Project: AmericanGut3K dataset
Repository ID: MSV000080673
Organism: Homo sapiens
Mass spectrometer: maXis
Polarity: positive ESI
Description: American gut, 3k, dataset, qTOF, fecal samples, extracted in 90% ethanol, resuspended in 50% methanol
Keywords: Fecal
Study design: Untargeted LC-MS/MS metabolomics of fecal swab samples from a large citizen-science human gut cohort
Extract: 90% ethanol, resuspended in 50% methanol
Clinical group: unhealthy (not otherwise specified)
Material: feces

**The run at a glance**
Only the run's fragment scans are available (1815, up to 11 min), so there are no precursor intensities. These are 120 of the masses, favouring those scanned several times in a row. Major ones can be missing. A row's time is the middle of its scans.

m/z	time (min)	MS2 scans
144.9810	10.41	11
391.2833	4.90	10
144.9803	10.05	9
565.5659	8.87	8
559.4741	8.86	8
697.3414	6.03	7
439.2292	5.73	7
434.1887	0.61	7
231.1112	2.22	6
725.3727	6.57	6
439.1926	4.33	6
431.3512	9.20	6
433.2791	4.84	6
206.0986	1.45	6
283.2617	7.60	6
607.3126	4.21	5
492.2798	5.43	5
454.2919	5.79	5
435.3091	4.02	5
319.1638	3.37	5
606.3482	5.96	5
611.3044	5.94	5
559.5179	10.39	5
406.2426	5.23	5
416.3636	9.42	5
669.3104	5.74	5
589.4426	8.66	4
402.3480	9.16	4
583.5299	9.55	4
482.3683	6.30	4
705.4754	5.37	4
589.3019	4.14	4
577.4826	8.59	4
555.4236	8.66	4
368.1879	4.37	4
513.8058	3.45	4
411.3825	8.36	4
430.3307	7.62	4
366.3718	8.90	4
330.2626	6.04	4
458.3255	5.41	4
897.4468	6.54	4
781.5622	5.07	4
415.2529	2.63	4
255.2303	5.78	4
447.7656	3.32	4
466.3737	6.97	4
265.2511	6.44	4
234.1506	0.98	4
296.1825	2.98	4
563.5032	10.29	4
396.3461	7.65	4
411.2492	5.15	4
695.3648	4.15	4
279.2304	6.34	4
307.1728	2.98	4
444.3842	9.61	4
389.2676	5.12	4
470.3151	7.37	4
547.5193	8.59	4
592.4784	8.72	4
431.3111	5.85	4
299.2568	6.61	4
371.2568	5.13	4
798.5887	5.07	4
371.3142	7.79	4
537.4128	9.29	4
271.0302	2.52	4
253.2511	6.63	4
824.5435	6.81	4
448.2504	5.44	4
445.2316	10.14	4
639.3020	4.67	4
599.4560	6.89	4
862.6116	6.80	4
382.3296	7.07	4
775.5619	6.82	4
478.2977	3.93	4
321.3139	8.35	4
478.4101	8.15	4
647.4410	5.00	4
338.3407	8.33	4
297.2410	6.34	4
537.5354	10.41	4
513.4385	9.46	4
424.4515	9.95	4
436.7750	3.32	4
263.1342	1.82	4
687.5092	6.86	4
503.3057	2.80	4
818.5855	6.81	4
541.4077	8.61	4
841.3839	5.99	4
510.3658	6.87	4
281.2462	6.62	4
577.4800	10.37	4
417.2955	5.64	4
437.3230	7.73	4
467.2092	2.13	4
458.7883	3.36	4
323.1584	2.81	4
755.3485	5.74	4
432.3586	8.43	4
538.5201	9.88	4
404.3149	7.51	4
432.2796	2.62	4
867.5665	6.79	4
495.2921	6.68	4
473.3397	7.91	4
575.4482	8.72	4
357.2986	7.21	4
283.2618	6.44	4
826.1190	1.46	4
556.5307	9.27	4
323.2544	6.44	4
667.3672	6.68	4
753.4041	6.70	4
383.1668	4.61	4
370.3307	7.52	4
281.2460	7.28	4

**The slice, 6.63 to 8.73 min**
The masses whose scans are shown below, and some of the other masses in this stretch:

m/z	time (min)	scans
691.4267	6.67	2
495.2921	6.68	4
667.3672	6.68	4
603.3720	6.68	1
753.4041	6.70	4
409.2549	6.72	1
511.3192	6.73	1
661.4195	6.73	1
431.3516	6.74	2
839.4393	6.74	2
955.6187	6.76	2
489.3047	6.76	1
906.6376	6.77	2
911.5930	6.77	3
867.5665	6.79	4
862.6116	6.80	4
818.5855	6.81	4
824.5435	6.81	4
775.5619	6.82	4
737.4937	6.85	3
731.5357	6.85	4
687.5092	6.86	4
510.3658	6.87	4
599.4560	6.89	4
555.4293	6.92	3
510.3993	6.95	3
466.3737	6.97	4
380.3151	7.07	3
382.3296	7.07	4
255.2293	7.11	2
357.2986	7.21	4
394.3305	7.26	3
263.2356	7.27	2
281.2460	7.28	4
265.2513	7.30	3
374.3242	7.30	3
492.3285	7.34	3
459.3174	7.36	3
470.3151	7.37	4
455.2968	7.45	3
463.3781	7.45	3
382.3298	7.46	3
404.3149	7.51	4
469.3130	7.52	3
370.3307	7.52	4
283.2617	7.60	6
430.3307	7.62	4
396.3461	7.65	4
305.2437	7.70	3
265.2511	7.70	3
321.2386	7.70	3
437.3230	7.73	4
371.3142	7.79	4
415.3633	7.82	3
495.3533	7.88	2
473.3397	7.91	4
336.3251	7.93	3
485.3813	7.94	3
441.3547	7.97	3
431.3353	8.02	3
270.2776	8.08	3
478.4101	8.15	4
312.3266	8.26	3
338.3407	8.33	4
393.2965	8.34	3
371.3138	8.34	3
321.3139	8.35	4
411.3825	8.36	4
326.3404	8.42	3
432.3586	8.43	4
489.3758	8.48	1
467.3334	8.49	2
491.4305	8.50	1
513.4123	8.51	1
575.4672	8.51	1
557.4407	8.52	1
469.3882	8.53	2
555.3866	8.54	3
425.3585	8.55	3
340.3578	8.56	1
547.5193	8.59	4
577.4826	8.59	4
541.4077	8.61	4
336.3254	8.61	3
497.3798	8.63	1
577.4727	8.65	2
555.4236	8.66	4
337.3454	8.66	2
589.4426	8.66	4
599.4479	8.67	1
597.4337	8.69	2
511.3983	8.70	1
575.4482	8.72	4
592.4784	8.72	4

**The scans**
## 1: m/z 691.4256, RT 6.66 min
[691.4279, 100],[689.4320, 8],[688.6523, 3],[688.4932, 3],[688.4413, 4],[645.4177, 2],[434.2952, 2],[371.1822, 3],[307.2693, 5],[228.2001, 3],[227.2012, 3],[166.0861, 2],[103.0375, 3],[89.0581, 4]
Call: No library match. No confident formula. Precursor loses CH2O2 to 645.4177. By mass alone: 103.0375 C4H7O3+, 89.0581 C4H9O2+. Commonly read as 89.0581 (polyethylene glycol unit), though other structures fit.

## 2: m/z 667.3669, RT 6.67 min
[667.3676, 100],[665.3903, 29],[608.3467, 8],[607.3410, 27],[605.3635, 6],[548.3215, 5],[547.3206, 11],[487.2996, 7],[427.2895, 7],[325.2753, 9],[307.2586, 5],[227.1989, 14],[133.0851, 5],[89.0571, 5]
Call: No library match. No confident formula. Precursor loses C2H4O2 to 607.3410, C6H12O6 to 487.2996. By mass alone: 89.0571 C4H9O2+. Commonly read as 89.0571 (polyethylene glycol unit), though other structures fit.

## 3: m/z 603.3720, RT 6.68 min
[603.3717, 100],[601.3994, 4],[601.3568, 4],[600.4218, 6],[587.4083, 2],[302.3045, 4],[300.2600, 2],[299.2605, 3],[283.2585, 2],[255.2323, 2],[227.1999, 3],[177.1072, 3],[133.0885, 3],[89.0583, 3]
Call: Tentative composition C29H56NaO11+. This ion alone may not settle the call.

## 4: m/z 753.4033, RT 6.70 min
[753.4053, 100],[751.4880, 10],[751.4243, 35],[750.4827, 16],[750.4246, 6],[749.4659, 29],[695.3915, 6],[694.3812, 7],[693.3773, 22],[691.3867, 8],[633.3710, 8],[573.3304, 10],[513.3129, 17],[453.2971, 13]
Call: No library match. No confident formula. Precursor loses C2H4O2 to 693.3773, C6H12O6 to 573.3304.

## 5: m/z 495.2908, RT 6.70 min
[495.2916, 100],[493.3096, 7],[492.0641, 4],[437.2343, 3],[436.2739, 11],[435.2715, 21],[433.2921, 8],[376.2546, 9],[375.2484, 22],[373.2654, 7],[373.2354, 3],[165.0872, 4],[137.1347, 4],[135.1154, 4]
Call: Tentative composition C25H44NaO8+. This scan alone may not settle the call.
Peaks: 495.2916 = precursor | 433.2921 = C24H42NaO5+ (CH2O3 lost) | 373.2354 = C23H33O4+ | 165.0872 = C8H14NaO2+ | 135.1154 = C10H15+

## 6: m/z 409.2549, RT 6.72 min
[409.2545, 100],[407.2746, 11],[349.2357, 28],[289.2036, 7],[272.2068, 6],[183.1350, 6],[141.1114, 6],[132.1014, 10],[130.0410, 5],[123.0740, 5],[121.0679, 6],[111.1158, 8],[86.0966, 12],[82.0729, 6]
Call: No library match. No confident formula. By mass alone: 111.1158 C8H15+, 86.0966 C5H12N+. Commonly read as 86.0966 (leucine or isoleucine immonium), though other structures fit.

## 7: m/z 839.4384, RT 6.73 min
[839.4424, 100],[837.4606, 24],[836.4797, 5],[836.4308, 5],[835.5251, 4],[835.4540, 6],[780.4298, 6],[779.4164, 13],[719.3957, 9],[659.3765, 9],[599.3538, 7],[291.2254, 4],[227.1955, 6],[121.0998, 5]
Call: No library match. No confident formula. Precursor loses C2H4O2 to 779.4164, C6H12O6 to 659.3765.

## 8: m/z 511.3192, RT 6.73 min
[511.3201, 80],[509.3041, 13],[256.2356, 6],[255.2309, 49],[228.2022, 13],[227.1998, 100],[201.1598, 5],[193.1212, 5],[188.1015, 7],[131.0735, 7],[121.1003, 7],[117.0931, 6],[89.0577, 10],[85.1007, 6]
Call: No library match. No confident formula. By mass alone: 121.1003 C9H13+, 89.0577 C4H9O2+, 85.1007 C6H13+.

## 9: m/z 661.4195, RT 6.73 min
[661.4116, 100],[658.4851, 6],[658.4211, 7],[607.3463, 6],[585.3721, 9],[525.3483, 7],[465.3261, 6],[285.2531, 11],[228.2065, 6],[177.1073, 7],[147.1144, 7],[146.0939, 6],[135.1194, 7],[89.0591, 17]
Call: Tentative composition C34H61O12+. This scan alone may not settle the call.
Peaks: 661.4116 = precursor | 585.3721 = C28H57O12+ (C6H4 lost) | 525.3483 = C33H49O5+ | 465.3261 = C31H45O3+ | 285.2531 = C21H33+ | 147.1144 = C11H15+ | 89.0591 = C4H9O2+

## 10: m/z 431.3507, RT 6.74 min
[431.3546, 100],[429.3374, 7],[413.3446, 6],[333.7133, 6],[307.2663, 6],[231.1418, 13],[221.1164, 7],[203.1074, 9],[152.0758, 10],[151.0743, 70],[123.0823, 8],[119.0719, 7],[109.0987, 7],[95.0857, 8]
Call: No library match. No confident formula. By mass alone: 95.0857 C7H11+.

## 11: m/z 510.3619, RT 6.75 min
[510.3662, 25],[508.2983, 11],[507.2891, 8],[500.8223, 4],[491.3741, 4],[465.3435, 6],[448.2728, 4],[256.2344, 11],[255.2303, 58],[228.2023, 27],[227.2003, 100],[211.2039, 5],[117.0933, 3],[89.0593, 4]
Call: Tentative composition C25H52NO9+.
Peaks: 255.2303 = C16H31O2+ | 227.2003 = C14H27O2+ | 211.2039 = C14H27O+
Possible structures for C25H48O9 [M+NH4]+ (probability): CCCCCCCCCCCC(=O)OCCOCCOCCOCCOCCOCC(=O)OC (42%) | CCCCCCCCCCCC(=O)OCCOCCOCCOCCOCCOCCC(=O)O (12%) | something else (46%)

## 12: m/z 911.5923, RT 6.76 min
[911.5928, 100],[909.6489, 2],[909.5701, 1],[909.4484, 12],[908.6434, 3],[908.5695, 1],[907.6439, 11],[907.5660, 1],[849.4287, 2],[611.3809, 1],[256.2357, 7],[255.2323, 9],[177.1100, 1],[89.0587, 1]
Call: The ion is C44H88NaO17+. This ion alone may not settle the call.

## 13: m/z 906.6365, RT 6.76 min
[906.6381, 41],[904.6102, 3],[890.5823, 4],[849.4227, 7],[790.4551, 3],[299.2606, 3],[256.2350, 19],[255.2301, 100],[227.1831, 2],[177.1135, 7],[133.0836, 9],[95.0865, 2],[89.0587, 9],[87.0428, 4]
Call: [M+NH4]+ of C44H88O17; probably CCCCCCCCCCCCCC(=O)OCCOCCOCCOCCOCCOCCOCCOCCOCCOCCOCCOCCOCCOCCOCCO or a near isomer. Likely class: Fatty Acyls.
Peaks: 255.2301 = C16H31O2+ | 133.0836 = C6H13O3+ | 89.0587 = C4H9O2+ | 87.0428 = C4H7O2+

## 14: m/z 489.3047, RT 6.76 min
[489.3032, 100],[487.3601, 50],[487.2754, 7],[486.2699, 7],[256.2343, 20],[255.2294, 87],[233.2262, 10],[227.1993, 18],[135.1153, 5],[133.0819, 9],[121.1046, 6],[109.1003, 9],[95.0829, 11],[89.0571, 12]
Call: Tentative composition C25H45O9+. The call may need more than this one scan.
Peaks: 489.3032 = precursor | 255.2294 = C16H31O2+ | 233.2262 = C17H29+ | 227.1993 = C14H27O2+ | 135.1153 = C10H15+ | 109.1003 = C8H13+ | 95.0829 = C7H11+ | 89.0571 = C4H9O2+

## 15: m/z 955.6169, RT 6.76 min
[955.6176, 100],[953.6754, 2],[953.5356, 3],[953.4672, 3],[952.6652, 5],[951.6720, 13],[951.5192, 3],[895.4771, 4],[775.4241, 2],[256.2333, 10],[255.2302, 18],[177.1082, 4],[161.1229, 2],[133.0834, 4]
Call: The ion is C46H92NaO18+. This ion alone may not settle the call.

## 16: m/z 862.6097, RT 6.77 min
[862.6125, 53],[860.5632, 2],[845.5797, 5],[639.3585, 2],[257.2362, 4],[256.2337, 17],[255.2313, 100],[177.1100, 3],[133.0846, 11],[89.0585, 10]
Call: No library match. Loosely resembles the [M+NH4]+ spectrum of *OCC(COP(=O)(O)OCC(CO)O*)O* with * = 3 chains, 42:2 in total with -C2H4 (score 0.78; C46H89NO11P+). No confident formula. By mass alone: 89.0585 C4H9O2+.

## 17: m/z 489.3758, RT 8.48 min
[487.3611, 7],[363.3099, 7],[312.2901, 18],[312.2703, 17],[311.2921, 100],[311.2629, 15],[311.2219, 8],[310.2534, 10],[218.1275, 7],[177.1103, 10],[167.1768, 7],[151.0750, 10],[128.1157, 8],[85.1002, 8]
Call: The ion is C27H53O7+. This scan alone may not settle the call.
Peaks: 363.3099 = C20H43O5+ | 311.2921 = C20H39O2+ | 167.1768 = C12H23+ | 151.0750 = C9H11O2+ | 85.1002 = C6H13+

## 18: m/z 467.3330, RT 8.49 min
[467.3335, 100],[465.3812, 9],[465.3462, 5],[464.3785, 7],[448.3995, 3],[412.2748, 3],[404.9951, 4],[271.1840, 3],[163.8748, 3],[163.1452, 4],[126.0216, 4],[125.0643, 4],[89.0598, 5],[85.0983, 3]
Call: Tentative composition C27H47O6+. This scan alone may not settle the call.

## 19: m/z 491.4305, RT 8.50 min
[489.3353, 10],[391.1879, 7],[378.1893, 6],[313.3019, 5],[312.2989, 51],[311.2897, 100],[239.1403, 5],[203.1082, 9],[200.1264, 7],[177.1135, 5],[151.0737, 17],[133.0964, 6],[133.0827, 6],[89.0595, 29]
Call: The ion is C28H59O6+. This scan alone may not settle the call.

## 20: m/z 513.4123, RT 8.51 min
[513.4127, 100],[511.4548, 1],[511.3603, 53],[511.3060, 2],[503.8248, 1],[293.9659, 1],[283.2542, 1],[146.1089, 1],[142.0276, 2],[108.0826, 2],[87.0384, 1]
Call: The ion is C28H58NaO6+. This ion alone may not settle the call.

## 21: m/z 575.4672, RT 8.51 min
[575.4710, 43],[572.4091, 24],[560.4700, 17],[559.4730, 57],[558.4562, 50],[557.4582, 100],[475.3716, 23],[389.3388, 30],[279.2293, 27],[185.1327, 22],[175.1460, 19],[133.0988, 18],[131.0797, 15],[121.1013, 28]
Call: Tentative composition C36H63O5+. This scan alone may not settle the call.

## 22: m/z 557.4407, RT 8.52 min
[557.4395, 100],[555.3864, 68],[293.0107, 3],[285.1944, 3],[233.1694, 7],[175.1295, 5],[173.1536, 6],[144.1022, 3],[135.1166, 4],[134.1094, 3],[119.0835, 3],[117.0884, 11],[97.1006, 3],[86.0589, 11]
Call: Tentative composition C30H62NaO7+. This ion alone may not settle the call.

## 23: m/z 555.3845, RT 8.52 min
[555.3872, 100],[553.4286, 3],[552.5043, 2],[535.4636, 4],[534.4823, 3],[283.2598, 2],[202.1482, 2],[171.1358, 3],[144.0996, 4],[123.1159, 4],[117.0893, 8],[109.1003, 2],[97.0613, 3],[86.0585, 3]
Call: The ion is C29H56NaO8+. This ion alone may not settle the call.

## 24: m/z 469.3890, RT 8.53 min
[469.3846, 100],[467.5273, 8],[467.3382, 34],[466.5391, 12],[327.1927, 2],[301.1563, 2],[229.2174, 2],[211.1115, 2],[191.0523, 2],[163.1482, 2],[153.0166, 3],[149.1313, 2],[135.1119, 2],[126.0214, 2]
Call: Tentative composition C26H54NaO5+. This ion alone may not settle the call.

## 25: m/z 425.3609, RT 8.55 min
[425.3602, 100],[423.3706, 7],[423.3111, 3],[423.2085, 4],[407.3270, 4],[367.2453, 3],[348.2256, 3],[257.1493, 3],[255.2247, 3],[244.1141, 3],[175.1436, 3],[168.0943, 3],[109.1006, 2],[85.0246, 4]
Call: Tentative composition C26H49O4+. This scan alone may not settle the call.

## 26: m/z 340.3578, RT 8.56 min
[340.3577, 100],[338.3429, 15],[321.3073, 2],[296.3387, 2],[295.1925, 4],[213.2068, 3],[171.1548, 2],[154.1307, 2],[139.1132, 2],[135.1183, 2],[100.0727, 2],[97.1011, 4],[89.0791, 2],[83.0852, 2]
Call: The ion is C22H46NO+. This scan alone may not settle the call.

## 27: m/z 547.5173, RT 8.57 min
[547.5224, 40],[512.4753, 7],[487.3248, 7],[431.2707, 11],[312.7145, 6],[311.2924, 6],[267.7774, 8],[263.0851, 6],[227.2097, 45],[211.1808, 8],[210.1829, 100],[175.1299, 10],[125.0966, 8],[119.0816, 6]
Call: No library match. Tentative formulas, best first: C35H67N2O2+ 0.46. By mass alone: 125.0966 C8H13O+.

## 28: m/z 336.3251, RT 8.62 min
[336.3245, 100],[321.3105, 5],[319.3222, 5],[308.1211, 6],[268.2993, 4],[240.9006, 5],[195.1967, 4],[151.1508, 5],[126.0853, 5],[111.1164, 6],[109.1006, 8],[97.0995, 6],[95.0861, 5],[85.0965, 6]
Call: Tentative composition C22H42NO+. This scan alone may not settle the call.

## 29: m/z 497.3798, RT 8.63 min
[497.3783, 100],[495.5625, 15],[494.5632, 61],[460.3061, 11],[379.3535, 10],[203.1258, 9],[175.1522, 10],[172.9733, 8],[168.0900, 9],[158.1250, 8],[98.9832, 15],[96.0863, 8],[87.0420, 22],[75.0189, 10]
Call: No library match. No confident formula. By mass alone: 87.0420 C4H7O2+.

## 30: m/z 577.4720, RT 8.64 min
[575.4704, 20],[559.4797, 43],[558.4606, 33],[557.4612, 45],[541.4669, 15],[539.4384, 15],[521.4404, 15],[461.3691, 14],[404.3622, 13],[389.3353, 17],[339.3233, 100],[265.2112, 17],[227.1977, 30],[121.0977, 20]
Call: Tentative composition C32H65O8+. This scan alone may not settle the call.

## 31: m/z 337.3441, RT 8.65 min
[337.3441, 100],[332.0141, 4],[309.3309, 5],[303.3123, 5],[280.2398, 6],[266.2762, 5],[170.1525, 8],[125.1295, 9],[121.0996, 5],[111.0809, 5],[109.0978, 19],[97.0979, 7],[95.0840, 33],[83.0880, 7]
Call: The ion is C23H45O+. This scan alone may not settle the call.

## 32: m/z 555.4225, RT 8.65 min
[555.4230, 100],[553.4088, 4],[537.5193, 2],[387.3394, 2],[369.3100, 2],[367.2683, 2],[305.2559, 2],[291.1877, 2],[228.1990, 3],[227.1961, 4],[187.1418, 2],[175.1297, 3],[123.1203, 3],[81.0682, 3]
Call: The ion is C30H60NaO7+. This scan alone may not settle the call.

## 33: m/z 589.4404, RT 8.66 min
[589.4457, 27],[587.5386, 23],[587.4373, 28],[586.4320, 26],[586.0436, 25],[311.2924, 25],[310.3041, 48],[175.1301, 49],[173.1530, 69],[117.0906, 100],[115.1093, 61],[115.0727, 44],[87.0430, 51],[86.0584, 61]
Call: Tentative composition C36H61O6+. This scan alone may not settle the call.

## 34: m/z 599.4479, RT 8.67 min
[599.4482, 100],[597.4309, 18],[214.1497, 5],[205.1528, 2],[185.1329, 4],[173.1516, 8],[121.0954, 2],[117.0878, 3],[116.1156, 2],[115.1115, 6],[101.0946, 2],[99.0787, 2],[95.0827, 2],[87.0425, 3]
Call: Tentative composition C32H64NaO8+. This scan alone may not settle the call.

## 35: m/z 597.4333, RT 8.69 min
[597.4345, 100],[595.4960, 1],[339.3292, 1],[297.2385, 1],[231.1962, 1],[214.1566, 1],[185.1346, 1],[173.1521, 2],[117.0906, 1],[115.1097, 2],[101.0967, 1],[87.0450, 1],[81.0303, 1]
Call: Tentative composition C32H62NaO8+. This ion alone may not settle the call.
Peaks: 173.1521 = C10H21O2+ | 117.0906 = C6H13O2+ | 115.1097 = C7H15O+ | 101.0967 = C6H13O+ | 81.0303 = C3H6NaO+

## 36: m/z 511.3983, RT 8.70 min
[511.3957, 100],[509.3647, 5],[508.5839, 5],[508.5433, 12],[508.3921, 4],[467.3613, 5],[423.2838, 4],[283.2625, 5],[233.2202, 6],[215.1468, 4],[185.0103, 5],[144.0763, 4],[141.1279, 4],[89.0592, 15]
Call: Tentative composition C28H56NaO6+. This scan alone may not settle the call.

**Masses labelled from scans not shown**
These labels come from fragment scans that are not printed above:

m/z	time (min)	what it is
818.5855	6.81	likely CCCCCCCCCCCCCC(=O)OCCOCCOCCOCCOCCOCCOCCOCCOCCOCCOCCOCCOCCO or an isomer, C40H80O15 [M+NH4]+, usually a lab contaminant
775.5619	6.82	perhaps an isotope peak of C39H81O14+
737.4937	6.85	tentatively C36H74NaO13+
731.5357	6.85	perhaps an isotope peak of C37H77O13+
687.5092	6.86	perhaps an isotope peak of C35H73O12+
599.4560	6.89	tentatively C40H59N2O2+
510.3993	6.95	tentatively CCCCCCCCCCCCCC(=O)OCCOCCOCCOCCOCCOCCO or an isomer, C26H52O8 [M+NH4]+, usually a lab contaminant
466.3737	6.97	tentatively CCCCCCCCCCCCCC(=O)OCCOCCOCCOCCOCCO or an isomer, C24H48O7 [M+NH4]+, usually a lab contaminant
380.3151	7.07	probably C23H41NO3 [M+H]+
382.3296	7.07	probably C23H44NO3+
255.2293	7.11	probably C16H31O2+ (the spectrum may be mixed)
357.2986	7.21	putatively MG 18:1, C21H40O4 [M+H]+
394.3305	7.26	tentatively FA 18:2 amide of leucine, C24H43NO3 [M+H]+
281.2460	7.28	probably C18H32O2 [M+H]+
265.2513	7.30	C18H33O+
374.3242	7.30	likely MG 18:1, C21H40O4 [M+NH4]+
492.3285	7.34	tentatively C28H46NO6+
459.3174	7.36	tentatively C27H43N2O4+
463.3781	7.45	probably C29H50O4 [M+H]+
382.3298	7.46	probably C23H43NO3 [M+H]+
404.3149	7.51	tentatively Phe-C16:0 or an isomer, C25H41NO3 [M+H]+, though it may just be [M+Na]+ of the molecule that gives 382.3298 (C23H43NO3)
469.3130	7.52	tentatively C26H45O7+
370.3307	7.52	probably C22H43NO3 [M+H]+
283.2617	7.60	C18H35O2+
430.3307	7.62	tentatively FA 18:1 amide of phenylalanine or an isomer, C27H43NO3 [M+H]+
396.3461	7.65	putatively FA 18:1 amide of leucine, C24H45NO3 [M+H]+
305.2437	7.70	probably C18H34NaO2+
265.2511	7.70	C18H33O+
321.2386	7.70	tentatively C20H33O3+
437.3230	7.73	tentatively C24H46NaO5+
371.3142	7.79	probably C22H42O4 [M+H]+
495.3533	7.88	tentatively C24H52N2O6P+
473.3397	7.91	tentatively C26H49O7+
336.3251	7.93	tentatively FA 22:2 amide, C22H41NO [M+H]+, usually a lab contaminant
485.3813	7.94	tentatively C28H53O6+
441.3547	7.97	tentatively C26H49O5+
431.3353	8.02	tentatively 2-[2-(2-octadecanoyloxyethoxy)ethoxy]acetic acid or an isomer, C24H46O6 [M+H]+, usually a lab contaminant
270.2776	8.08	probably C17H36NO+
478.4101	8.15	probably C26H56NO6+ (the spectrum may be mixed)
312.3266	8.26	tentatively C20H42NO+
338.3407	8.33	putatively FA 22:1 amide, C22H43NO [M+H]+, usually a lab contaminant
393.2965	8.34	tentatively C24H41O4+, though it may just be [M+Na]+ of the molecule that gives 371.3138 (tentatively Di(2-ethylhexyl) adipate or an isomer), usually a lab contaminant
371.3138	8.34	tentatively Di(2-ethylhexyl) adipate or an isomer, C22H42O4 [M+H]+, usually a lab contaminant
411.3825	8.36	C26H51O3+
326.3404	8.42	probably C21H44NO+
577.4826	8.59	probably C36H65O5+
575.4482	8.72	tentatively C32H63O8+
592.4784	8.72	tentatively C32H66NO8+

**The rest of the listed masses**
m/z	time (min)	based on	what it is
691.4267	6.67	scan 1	no label
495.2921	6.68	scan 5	tentatively C25H44NaO8+
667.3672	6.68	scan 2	no label
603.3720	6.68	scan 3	tentatively C29H56NaO11+
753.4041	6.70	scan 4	no label
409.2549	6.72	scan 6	no label
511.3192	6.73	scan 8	no label
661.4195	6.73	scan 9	tentatively C34H61O12+
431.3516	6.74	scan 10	no label
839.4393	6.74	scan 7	no label
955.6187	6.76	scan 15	probably C46H92NaO18+
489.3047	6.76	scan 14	tentatively C25H45O9+
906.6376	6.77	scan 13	likely CCCCCCCCCCCCCC(=O)OCCOCCOCCOCCOCCOCCOCCOCCOCCOCCOCCOCCOCCOCCOCCO or an isomer, C44H88O17 [M+NH4]+, usually a lab contaminant
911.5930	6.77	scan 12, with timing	probably [M+Na]+ of the molecule that gives 906.6376 (C44H88O17), usually a lab contaminant
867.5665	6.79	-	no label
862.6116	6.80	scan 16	no label
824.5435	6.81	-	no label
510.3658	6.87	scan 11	tentatively C25H52NO9+
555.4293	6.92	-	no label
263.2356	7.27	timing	probably [M+H-H2O]+ of the molecule that gives 281.2460 (C18H32O2)
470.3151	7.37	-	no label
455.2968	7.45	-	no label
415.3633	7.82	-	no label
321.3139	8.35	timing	probably [M+H-NH3]+ of the molecule that gives 338.3407 (putatively FA 22:1 amide), usually a lab contaminant
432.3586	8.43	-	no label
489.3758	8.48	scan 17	probably C27H53O7+
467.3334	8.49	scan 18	tentatively C27H47O6+
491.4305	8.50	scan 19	probably C28H59O6+
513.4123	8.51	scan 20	probably C28H58NaO6+
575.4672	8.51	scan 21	tentatively C36H63O5+
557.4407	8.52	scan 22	tentatively C30H62NaO7+
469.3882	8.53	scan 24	tentatively C26H54NaO5+
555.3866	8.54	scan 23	probably C29H56NaO8+
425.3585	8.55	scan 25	tentatively C26H49O4+
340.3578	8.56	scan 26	probably C22H46NO+
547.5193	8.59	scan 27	no label
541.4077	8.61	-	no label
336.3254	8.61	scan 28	tentatively C22H42NO+
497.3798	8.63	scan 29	no label
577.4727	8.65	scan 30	tentatively C32H65O8+
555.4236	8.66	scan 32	probably C30H60NaO7+
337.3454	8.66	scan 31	probably C23H45O+
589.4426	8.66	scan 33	tentatively C36H61O6+
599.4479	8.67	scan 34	tentatively C32H64NaO8+
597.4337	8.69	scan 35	tentatively C32H62NaO8+
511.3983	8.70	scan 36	tentatively C28H56NaO6+

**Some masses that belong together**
- At 6.77 min, 2 masses probably come from one molecule, likely CCCCCCCCCCCCCC(=O)OCCOCCOCCOCCOCCOCCOCCOCCOCCOCCOCCOCCOCCOCCOCCO or an isomer (C44H88O17), usually a lab contaminant: 906.6376 [M+NH4]+ and 911.5930 [M+Na]+.
- At 7.28 min, 2 masses probably come from one molecule, C18H32O2: 281.2460 [M+H]+ and 263.2356 [M+H-H2O]+.
- At 8.33 min, 2 masses probably come from one molecule, putatively FA 22:1 amide (C22H43NO), usually a lab contaminant: 338.3407 [M+H]+ and 321.3139 [M+H-NH3]+.